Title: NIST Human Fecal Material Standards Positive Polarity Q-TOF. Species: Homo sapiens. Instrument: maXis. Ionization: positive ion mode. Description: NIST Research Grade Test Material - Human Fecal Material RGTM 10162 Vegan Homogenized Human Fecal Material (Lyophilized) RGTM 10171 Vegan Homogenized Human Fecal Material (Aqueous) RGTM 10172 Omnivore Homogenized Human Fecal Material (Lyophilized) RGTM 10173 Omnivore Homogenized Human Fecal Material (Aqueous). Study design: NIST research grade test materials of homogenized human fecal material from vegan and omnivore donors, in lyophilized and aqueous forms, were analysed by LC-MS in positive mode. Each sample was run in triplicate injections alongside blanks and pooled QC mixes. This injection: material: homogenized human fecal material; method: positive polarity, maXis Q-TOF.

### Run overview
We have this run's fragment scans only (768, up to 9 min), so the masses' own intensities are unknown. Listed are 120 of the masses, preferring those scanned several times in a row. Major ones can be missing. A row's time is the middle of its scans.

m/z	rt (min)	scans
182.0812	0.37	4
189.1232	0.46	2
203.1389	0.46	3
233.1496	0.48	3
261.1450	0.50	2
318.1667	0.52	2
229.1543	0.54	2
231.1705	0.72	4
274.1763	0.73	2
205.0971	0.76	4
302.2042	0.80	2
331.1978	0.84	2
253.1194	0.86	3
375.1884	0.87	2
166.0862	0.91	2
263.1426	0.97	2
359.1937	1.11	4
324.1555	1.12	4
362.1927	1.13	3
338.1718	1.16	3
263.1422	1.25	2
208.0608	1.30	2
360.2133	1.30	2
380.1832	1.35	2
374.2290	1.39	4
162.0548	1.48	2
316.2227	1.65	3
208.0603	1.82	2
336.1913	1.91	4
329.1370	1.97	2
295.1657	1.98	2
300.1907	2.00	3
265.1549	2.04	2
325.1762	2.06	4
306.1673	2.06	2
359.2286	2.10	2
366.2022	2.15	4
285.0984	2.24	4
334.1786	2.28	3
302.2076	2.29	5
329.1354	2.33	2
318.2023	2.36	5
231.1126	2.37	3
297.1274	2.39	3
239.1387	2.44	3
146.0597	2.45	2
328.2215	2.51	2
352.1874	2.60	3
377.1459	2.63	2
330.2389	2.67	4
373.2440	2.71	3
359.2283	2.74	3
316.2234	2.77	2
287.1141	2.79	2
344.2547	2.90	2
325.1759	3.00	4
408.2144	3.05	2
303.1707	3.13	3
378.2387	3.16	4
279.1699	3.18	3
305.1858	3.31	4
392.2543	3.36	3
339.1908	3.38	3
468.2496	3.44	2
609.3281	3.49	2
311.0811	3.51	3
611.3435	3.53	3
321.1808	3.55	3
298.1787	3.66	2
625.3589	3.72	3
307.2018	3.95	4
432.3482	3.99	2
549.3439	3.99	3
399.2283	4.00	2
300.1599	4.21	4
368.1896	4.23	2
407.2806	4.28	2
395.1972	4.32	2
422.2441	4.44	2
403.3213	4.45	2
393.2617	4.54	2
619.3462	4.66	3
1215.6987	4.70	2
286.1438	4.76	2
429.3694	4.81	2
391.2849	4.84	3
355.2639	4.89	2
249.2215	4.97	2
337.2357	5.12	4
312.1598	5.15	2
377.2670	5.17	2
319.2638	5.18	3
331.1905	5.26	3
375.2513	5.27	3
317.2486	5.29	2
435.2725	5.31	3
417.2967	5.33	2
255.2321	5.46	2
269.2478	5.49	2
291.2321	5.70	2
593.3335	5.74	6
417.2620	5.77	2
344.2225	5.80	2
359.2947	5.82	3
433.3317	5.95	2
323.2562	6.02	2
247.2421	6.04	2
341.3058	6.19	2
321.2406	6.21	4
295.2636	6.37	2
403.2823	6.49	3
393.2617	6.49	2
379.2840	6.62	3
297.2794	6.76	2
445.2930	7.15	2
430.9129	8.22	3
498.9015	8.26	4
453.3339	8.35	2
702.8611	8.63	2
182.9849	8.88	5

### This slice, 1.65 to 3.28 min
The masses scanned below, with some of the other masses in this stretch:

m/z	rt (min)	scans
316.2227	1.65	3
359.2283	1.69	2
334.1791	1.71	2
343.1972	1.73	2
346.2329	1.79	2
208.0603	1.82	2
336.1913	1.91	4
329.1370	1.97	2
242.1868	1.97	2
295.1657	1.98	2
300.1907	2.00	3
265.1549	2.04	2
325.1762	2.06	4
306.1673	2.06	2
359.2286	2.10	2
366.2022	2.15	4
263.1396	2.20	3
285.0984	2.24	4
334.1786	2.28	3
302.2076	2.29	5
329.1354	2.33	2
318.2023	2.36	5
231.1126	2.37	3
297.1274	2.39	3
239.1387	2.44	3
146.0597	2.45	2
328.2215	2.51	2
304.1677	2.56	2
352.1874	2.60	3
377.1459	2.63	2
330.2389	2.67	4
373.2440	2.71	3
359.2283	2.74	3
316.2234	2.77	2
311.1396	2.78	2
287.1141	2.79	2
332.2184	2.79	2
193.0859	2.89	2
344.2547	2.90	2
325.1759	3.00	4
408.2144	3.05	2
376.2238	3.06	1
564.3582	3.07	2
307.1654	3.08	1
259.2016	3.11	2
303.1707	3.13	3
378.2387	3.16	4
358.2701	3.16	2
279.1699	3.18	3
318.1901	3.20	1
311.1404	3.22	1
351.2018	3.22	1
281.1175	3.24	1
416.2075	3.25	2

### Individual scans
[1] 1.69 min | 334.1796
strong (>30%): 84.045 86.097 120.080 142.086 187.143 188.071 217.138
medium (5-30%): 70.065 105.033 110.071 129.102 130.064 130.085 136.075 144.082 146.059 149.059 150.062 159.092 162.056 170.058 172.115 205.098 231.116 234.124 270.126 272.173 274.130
Fragments with one fitting formula: 142.086 C7H12NO2+, 136.075 C8H10NO+, 129.102 C6H13N2O+, 110.071 C5H8N3+, 86.097 C5H12N+, 84.045 C4H6NO+, 70.065 C4H8N+. Tentative formulas, best first: C22H24NO2+, score 0.15. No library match.

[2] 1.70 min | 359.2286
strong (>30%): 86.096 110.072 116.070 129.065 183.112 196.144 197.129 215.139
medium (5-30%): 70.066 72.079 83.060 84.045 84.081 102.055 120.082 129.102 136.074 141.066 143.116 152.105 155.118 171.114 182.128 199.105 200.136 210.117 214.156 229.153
Tentatively Gln-Val-Leu, CC(C)CC(NC(=O)C(NC(=O)C(N)CCC(N)=O)C(C)C)C(=O)O or a related isomer (C16H30N4O5, [M+H]+).
Peaks: 83.060: C4H7N2+; 84.045: C4H6NO+; 84.081: C5H10N+; 86.096: C5H12N+; 102.055: C4H8NO2+; 110.072: C5H8N3+; 116.070: C5H10NO2+; 129.065: C5H9N2O2+; 129.102: C6H13N2O+; 136.074: C6H8N4+•; 141.066: C6H9N2O2+; 152.105: C7H12N4+•; 155.118: C8H15N2O+; 182.128: C9H16N3O+; 183.112: C9H15N2O2+; 196.144: C10H18N3O+; 197.129: C10H17N2O2+; 215.139: C10H19N2O3+; 229.153: C11H21N2O3+

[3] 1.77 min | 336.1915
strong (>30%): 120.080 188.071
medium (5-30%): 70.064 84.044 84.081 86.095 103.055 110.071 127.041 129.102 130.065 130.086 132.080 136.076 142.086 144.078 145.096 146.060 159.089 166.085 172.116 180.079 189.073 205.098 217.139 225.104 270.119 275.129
Likely formula C17H25N3O4 ([M+H]+, ion C17H26N3O4+). This scan alone may not settle the call.
Peaks: 84.044: C4H6NO+; 84.081: C5H10N+; 86.095: C5H12N+; 103.055: C8H7+; 110.071: C5H8N3+; 129.102: C6H13N2O+; 130.065: C9H8N+; 130.086: C6H12NO2+; 132.080: C9H10N+; 136.076: C8H10NO+; 142.086: C7H12NO2+; 145.096: C6H13N2O2+; 146.060: C9H8NO+; 166.085: C9H12NO2+; 188.071: C11H10NO2+
Candidates for C17H25N3O4 [M+H]+, with the chance of each: 7% Phe-Ala-Val, CC(NC(=O)C(N)Cc1ccccc1)C(=O)NC(C(=O)O)C(C)C; 3% CC(=O)NC(Cc1ccccc1)C(=O)NC(CCCCN)C(=O)O; 90% not listed

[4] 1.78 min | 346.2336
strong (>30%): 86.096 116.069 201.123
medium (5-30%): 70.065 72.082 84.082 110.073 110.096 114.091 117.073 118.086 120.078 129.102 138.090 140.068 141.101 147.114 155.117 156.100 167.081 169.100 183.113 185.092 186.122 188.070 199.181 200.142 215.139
Likely formula C16H31N3O5 ([M+H]+, ion C16H32N3O5+).
Peaks: 70.065: C4H8N+; 84.082: C5H10N+; 86.096: C5H12N+; 110.096: C7H12N+; 114.091: C6H12NO+; 116.069: C5H10NO2+; 118.086: C5H12NO2+; 129.102: C6H13N2O+; 138.090: C8H12NO+; 141.101: C7H13N2O+; 155.117: C8H15N2O+; 167.081: C8H11N2O2+; 169.100: C13H13+; 183.113: C9H15N2O2+; 185.092: C8H13N2O3+; 188.070: C11H10NO2+; 201.123: C9H17N2O3+; 215.139: C10H19N2O3+

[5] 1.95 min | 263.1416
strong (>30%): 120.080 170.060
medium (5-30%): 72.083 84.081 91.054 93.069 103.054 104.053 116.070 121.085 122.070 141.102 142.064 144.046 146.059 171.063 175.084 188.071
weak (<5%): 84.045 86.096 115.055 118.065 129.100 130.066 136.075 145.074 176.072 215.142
Fragments with one fitting formula: 141.102 C7H13N2O+, 116.070 C5H10NO2+, 103.054 C8H7+, 93.069 C7H9+, 91.054 C7H7+, 84.081 C5H10N+. Formula: undetermined. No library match.

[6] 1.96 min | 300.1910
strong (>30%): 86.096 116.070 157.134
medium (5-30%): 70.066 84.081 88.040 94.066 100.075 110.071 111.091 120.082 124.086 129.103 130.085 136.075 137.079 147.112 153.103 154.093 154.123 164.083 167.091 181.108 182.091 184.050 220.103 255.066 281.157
Ion formula probably C14H26N3O4+. This scan alone may not settle the call.
Peaks: 84.081: C5H10N+; 86.096: C5H12N+; 88.040: C3H6NO2+; 100.075: C5H10NO+; 110.071: C5H8N3+; 111.091: C6H11N2+; 116.070: C5H10NO2+; 124.086: C6H10N3+; 130.085: C6H12NO2+; 136.075: C8H10NO+; 147.112: C6H15N2O2+; 153.103: C8H13N2O+; 154.123: C9H16NO+; 164.083: C10H12O2+•; 182.091: C8H12N3O2+
Candidates for C14H25N3O4 [M+H]+, with the chance of each: 14% Leu-Ala-Pro, CC(C)CC(N)C(=O)NC(C)C(=O)N1CCCC1C(=O)O; 9% Ala-Ile-Pro, CCC(C)C(NC(=O)C(C)N)C(=O)N1CCCC1C(=O)O; 7% Ile-Ala-Pro, CCC(C)C(N)C(=O)NC(C)C(=O)N1CCCC1C(=O)O; 6% Ala-Leu-Pro, CC(C)CC(NC(=O)C(C)N)C(=O)N1CCCC1C(=O)O; 64% not listed

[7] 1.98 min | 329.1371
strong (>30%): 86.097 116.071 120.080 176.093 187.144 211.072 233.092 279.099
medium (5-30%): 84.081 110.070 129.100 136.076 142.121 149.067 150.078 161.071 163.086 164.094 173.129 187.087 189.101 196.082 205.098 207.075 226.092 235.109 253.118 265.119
Probably not a sample metabolite as such: calcium adduct ion, CaC10H27NO8+.

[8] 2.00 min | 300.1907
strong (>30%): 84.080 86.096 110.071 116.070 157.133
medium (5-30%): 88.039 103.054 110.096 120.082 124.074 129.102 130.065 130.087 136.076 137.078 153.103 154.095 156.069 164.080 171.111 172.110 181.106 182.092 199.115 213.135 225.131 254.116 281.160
Ion formula probably C14H26N3O4+. This scan alone may not settle the call.
Peaks: 84.080: C5H10N+; 86.096: C5H12N+; 88.039: C3H6NO2+; 103.054: C8H7+; 110.071: C5H8N3+; 110.096: C7H12N+; 116.070: C5H10NO2+; 129.102: C6H13N2O+; 130.065: C9H8N+; 130.087: C6H12NO2+; 136.076: C8H10NO+; 153.103: C8H13N2O+; 157.133: C8H17N2O+; 182.092: C8H12N3O2+
Candidates for C14H25N3O4 [M+H]+, with the chance of each: 14% Leu-Ala-Pro, CC(C)CC(N)C(=O)NC(C)C(=O)N1CCCC1C(=O)O; 9% Ala-Ile-Pro, CCC(C)C(NC(=O)C(C)N)C(=O)N1CCCC1C(=O)O; 7% Ile-Ala-Pro, CCC(C)C(N)C(=O)NC(C)C(=O)N1CCCC1C(=O)O; 6% Ala-Leu-Pro, CC(C)CC(NC(=O)C(C)N)C(=O)N1CCCC1C(=O)O; 64% not listed

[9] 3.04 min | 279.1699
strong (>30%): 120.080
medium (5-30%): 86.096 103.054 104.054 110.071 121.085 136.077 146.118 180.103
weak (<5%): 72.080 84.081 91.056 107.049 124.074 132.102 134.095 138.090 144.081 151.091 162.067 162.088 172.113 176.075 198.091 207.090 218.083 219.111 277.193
Tentatively Phenylalanylisoleucine, CCC(C)C(NC(=O)C(N)Cc1ccccc1)C(=O)O or a related isomer (C15H22N2O3, [M+H]+). Likely class: Carboxylic acids and derivatives.
Peaks: 72.080: C4H10N+; 84.081: C5H10N+; 86.096: C5H12N+; 103.054: C8H7+; 146.118: C7H16NO2+; 219.111: C12H15N2O2+
Candidates for C15H22N2O3 [M+H]+, with the chance of each: 10% Phenylalanylisoleucine, CCC(C)C(NC(=O)C(N)Cc1ccccc1)C(=O)O; 5% H-Phe-Leu-OH, CC(C)CC(NC(=O)C(N)Cc1ccccc1)C(=O)O; 85% not listed

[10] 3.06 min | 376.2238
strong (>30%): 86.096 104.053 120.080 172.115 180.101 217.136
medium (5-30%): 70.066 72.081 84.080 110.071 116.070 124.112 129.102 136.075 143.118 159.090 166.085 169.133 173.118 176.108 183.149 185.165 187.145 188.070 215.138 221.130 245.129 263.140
Ion formula probably C20H30N3O4+. This spectrum alone may not be enough to confirm it.
Peaks: 72.081: C4H10N+; 84.080: C5H10N+; 86.096: C5H12N+; 110.071: C5H8N3+; 116.070: C5H10NO2+; 124.112: C8H14N+; 129.102: C6H13N2O+; 136.075: C8H10NO+; 143.118: C7H15N2O+; 159.090: C10H11N2+; 166.085: C9H12NO2+; 169.133: C9H17N2O+; 180.101: C10H14NO2+; 183.149: C10H19N2O+; 185.165: C10H21N2O+; 187.145: C9H19N2O2+; 188.070: C11H10NO2+; 215.138: C10H19N2O3+; 245.129: C14H17N2O2+; 263.140: C17H17N3+•

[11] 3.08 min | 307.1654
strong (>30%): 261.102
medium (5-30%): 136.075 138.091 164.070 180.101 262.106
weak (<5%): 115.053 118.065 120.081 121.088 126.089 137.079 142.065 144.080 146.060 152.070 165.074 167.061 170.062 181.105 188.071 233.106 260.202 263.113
Ion formula probably C16H23N2O4+. This spectrum alone may not be enough to confirm it.

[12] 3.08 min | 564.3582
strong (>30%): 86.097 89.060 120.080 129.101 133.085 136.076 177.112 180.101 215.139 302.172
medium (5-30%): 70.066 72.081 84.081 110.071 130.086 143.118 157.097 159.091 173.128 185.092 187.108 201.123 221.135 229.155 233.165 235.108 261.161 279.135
Ion formula C24H54NO13+; adduct and structure open. This scan alone may not settle the call.
Peaks: 89.060: C4H9O2+; 133.085: C6H13O3+; 177.112: C8H17O4+; 180.101: C10H14NO2+

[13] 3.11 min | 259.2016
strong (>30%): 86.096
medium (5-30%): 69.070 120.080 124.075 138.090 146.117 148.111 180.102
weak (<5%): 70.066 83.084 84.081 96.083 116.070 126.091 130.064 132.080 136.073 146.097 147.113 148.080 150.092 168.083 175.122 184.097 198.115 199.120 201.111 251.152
Likely formula C13H26N2O3 ([M+H]+, ion C13H27N2O3+). Likely class: Carboxylic acids and derivatives.
Peaks: 69.070: C5H9+; 84.081: C5H10N+; 86.096: C5H12N+; 124.075: C7H10NO+; 146.117: C7H16NO2+; 175.122: C11H15N2+
Candidates for C13H26N2O3 [M+H]+, with the chance of each: 9% Leu-leu-ome, COC(=O)C(CC(C)C)NC(=O)C(N)CC(C)C; 4% methyl 2-(3-isopentylureido)-3-methylpentanoate, CCC(C)C(NC(=O)NCCC(C)C)C(=O)OC; 4% CCC(C)C(NC(=O)C(N)CC(C)C)C(=O)OC (in silico); 83% not listed

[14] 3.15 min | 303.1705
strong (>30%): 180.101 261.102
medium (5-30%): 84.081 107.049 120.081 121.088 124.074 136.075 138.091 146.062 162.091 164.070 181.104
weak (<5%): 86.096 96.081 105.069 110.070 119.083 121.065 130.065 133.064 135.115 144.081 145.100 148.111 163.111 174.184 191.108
Likely formula C17H22N2O3 ([M+H]+, ion C17H23N2O3+). This scan alone may not settle the call.
Peaks: 84.081: C5H10N+; 86.096: C5H12N+; 96.081: C6H10N+; 107.049: C7H7O+; 130.065: C9H8N+; 133.064: C9H9O+; 136.075: C8H10NO+; 138.091: C8H12NO+; 144.081: C10H10N+; 148.111: C10H14N+; 162.091: C10H12NO+; 163.111: C11H15O+; 164.070: C9H10NO2+; 180.101: C10H14NO2+

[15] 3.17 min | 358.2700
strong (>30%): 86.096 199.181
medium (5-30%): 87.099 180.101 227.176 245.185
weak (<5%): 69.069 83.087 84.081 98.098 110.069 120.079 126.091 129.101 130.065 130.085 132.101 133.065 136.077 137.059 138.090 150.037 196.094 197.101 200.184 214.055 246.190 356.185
Likely formula C18H35N3O4 ([M+H]+, ion C18H36N3O4+).
Peaks: 84.081: C5H10N+; 86.096: C5H12N+; 132.101: C6H14NO2+; 180.101: C10H14NO2+; 199.181: C11H23N2O+; 227.176: C12H23N2O2+; 245.185: C12H25N2O3+
Candidates for C18H35N3O4 [M+H]+, with the chance of each: 15% Leu-leu-leu, CC(C)CC(N)C(=O)NC(CC(C)C)C(=O)NC(CC(C)C)C(=O)O; 4% Ile-Ile-Ile, CCC(C)C(N)C(=O)NC(C(=O)NC(C(=O)O)C(C)CC)C(C)CC; 81% not listed

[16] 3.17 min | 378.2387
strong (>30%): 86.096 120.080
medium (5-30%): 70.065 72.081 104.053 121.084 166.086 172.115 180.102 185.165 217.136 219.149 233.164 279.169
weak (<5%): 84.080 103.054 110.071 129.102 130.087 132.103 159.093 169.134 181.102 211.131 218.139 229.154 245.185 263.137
Tentatively Phe-Leu-Val, CC(C)CC(NC(=O)C(N)Cc1ccccc1)C(=O)NC(C(=O)O)C(C)C or a related isomer (C20H31N3O4, [M+H]+).
Peaks: 70.065: C4H8N+; 72.081: C4H10N+; 86.096: C5H12N+; 166.086: C9H12NO2+; 180.102: C10H14NO2+; 185.165: C10H21N2O+; 219.149: C13H19N2O+; 229.154: C11H21N2O3+; 233.164: C14H21N2O+; 279.169: C15H23N2O3+

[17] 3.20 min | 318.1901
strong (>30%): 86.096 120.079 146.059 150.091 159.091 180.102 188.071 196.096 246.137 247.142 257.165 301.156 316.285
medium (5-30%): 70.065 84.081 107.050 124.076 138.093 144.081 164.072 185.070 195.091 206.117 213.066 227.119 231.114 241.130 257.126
Fragments with one fitting formula: 159.091 C10H11N2+, 150.091 C9H12NO+, 124.076 C7H10NO+, 86.096 C5H12N+, 84.081 C5H10N+, 70.065 C4H8N+. Formula: undetermined. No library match.

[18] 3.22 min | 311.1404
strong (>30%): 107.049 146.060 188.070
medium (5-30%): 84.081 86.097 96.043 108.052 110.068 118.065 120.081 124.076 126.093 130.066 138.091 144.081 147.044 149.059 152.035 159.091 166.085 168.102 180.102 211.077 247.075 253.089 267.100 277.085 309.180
Likely formula C18H18N2O3 ([M+H]+, ion C18H19N2O3+).
Peaks: 84.081: C5H10N+; 86.097: C5H12N+; 96.043: C5H6NO+; 107.049: C7H7O+; 118.065: C8H8N+; 124.076: C7H10NO+; 130.066: C9H8N+; 138.091: C8H12NO+; 144.081: C10H10N+; 146.060: C9H8NO+; 147.044: C9H7O2+; 149.059: C9H9O2+; 159.091: C10H11N2+; 166.085: C9H12NO2+; 168.102: C9H14NO2+; 180.102: C10H14NO2+; 188.070: C11H10NO2+; 247.075: C17H11O2+
Candidates for C18H18N2O3 [M+H]+, with the chance of each: 9% O=C(O)C(Cc1c[nH]c2ccccc12)NCc1ccc(O)cc1; 9% O=C(O)C(Cc1c[nH]c2ccccc12)NCc1ccccc1O; 82% not listed

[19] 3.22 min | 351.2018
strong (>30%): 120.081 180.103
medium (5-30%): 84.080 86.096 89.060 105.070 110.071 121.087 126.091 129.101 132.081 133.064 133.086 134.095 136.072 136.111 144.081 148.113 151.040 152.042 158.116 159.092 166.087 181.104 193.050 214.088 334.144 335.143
Fragments with one fitting formula: 136.111 C9H14N+, 133.086 C6H13O3+, 132.081 C9H10N+, 126.091 C7H12NO+, 110.071 C5H8N3+, 105.070 C8H9+, 89.060 C4H9O2+, 86.096 C5H12N+, 84.080 C5H10N+. Formula: undetermined. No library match.

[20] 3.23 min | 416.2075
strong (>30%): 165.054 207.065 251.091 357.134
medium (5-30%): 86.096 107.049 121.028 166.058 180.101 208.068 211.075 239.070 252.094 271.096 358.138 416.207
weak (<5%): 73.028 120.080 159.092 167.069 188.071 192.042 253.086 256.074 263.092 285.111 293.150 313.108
Ion formula probably C23H30NO6+.
Peaks: 86.096: C5H12N+; 107.049: C7H7O+; 121.028: C7H5O2+; 165.054: C9H9O3+; 180.101: C10H14NO2+; 207.065: C11H11O4+; 211.075: C14H11O2+; 239.070: C15H11O3+; 251.091: C13H15O5+; 271.096: C16H15O4+; 416.207: C23H30NO6+ (precursor)

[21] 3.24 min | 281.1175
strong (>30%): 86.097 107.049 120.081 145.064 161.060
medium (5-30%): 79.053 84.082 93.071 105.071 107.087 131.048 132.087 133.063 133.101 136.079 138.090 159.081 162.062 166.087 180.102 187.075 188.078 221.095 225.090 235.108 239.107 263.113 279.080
Fragments with one fitting formula: 133.101 C10H13+, 107.049 C7H7O+. Formula: undetermined. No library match.

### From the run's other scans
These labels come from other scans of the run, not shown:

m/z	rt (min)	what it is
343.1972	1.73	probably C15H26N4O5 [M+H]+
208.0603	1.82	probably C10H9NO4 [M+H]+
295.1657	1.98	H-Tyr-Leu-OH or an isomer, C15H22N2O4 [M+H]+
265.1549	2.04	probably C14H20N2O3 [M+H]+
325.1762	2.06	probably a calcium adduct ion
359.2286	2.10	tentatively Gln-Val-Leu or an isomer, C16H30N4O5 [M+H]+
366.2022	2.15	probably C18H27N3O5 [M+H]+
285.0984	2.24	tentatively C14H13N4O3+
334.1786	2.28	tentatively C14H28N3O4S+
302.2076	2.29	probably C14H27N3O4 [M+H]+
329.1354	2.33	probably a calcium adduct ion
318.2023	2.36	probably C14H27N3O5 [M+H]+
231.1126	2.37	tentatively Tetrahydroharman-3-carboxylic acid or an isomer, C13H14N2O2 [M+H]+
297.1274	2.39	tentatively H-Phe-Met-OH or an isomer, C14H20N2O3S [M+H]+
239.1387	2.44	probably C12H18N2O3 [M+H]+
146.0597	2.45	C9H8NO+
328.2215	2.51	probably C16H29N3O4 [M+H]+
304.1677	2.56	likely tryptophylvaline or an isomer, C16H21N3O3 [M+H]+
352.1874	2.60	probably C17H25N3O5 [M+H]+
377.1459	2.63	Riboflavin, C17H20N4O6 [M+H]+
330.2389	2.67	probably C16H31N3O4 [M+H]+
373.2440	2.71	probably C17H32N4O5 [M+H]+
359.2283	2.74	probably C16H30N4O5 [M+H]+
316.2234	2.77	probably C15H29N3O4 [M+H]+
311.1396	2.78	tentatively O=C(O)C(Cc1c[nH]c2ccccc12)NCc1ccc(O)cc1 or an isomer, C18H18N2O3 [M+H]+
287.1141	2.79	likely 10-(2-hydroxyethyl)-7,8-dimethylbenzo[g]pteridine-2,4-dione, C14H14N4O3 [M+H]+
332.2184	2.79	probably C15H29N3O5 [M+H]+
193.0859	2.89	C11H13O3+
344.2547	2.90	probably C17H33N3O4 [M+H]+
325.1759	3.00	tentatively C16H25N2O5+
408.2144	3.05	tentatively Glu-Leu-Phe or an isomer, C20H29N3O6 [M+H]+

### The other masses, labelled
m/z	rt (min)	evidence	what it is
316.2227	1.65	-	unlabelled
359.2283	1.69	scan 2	tentatively Gln-Val-Leu or an isomer, C16H30N4O5 [M+H]+
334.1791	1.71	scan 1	unlabelled
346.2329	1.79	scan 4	probably C16H31N3O5 [M+H]+
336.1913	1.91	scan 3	probably C17H25N3O4 [M+H]+
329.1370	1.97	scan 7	probably a calcium adduct ion
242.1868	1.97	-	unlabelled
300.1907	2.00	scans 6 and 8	tentatively C14H26N3O4+
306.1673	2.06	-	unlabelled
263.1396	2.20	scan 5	unlabelled
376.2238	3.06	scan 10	tentatively C20H30N3O4+
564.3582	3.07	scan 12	probably C24H54NO13+, in a PEG-type series, so probably a contaminant
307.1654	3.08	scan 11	tentatively C16H23N2O4+
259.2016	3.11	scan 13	probably C13H26N2O3 [M+H]+
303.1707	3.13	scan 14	probably C17H22N2O3 [M+H]+
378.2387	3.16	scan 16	tentatively Phe-Leu-Val or an isomer, C20H31N3O4 [M+H]+
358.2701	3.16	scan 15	probably C18H35N3O4 [M+H]+
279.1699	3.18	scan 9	tentatively Phenylalanylisoleucine or an isomer, C15H22N2O3 [M+H]+
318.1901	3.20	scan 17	unlabelled
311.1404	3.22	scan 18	probably C18H18N2O3 [M+H]+
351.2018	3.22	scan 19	unlabelled
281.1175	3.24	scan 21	unlabelled
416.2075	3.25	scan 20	tentatively C23H30NO6+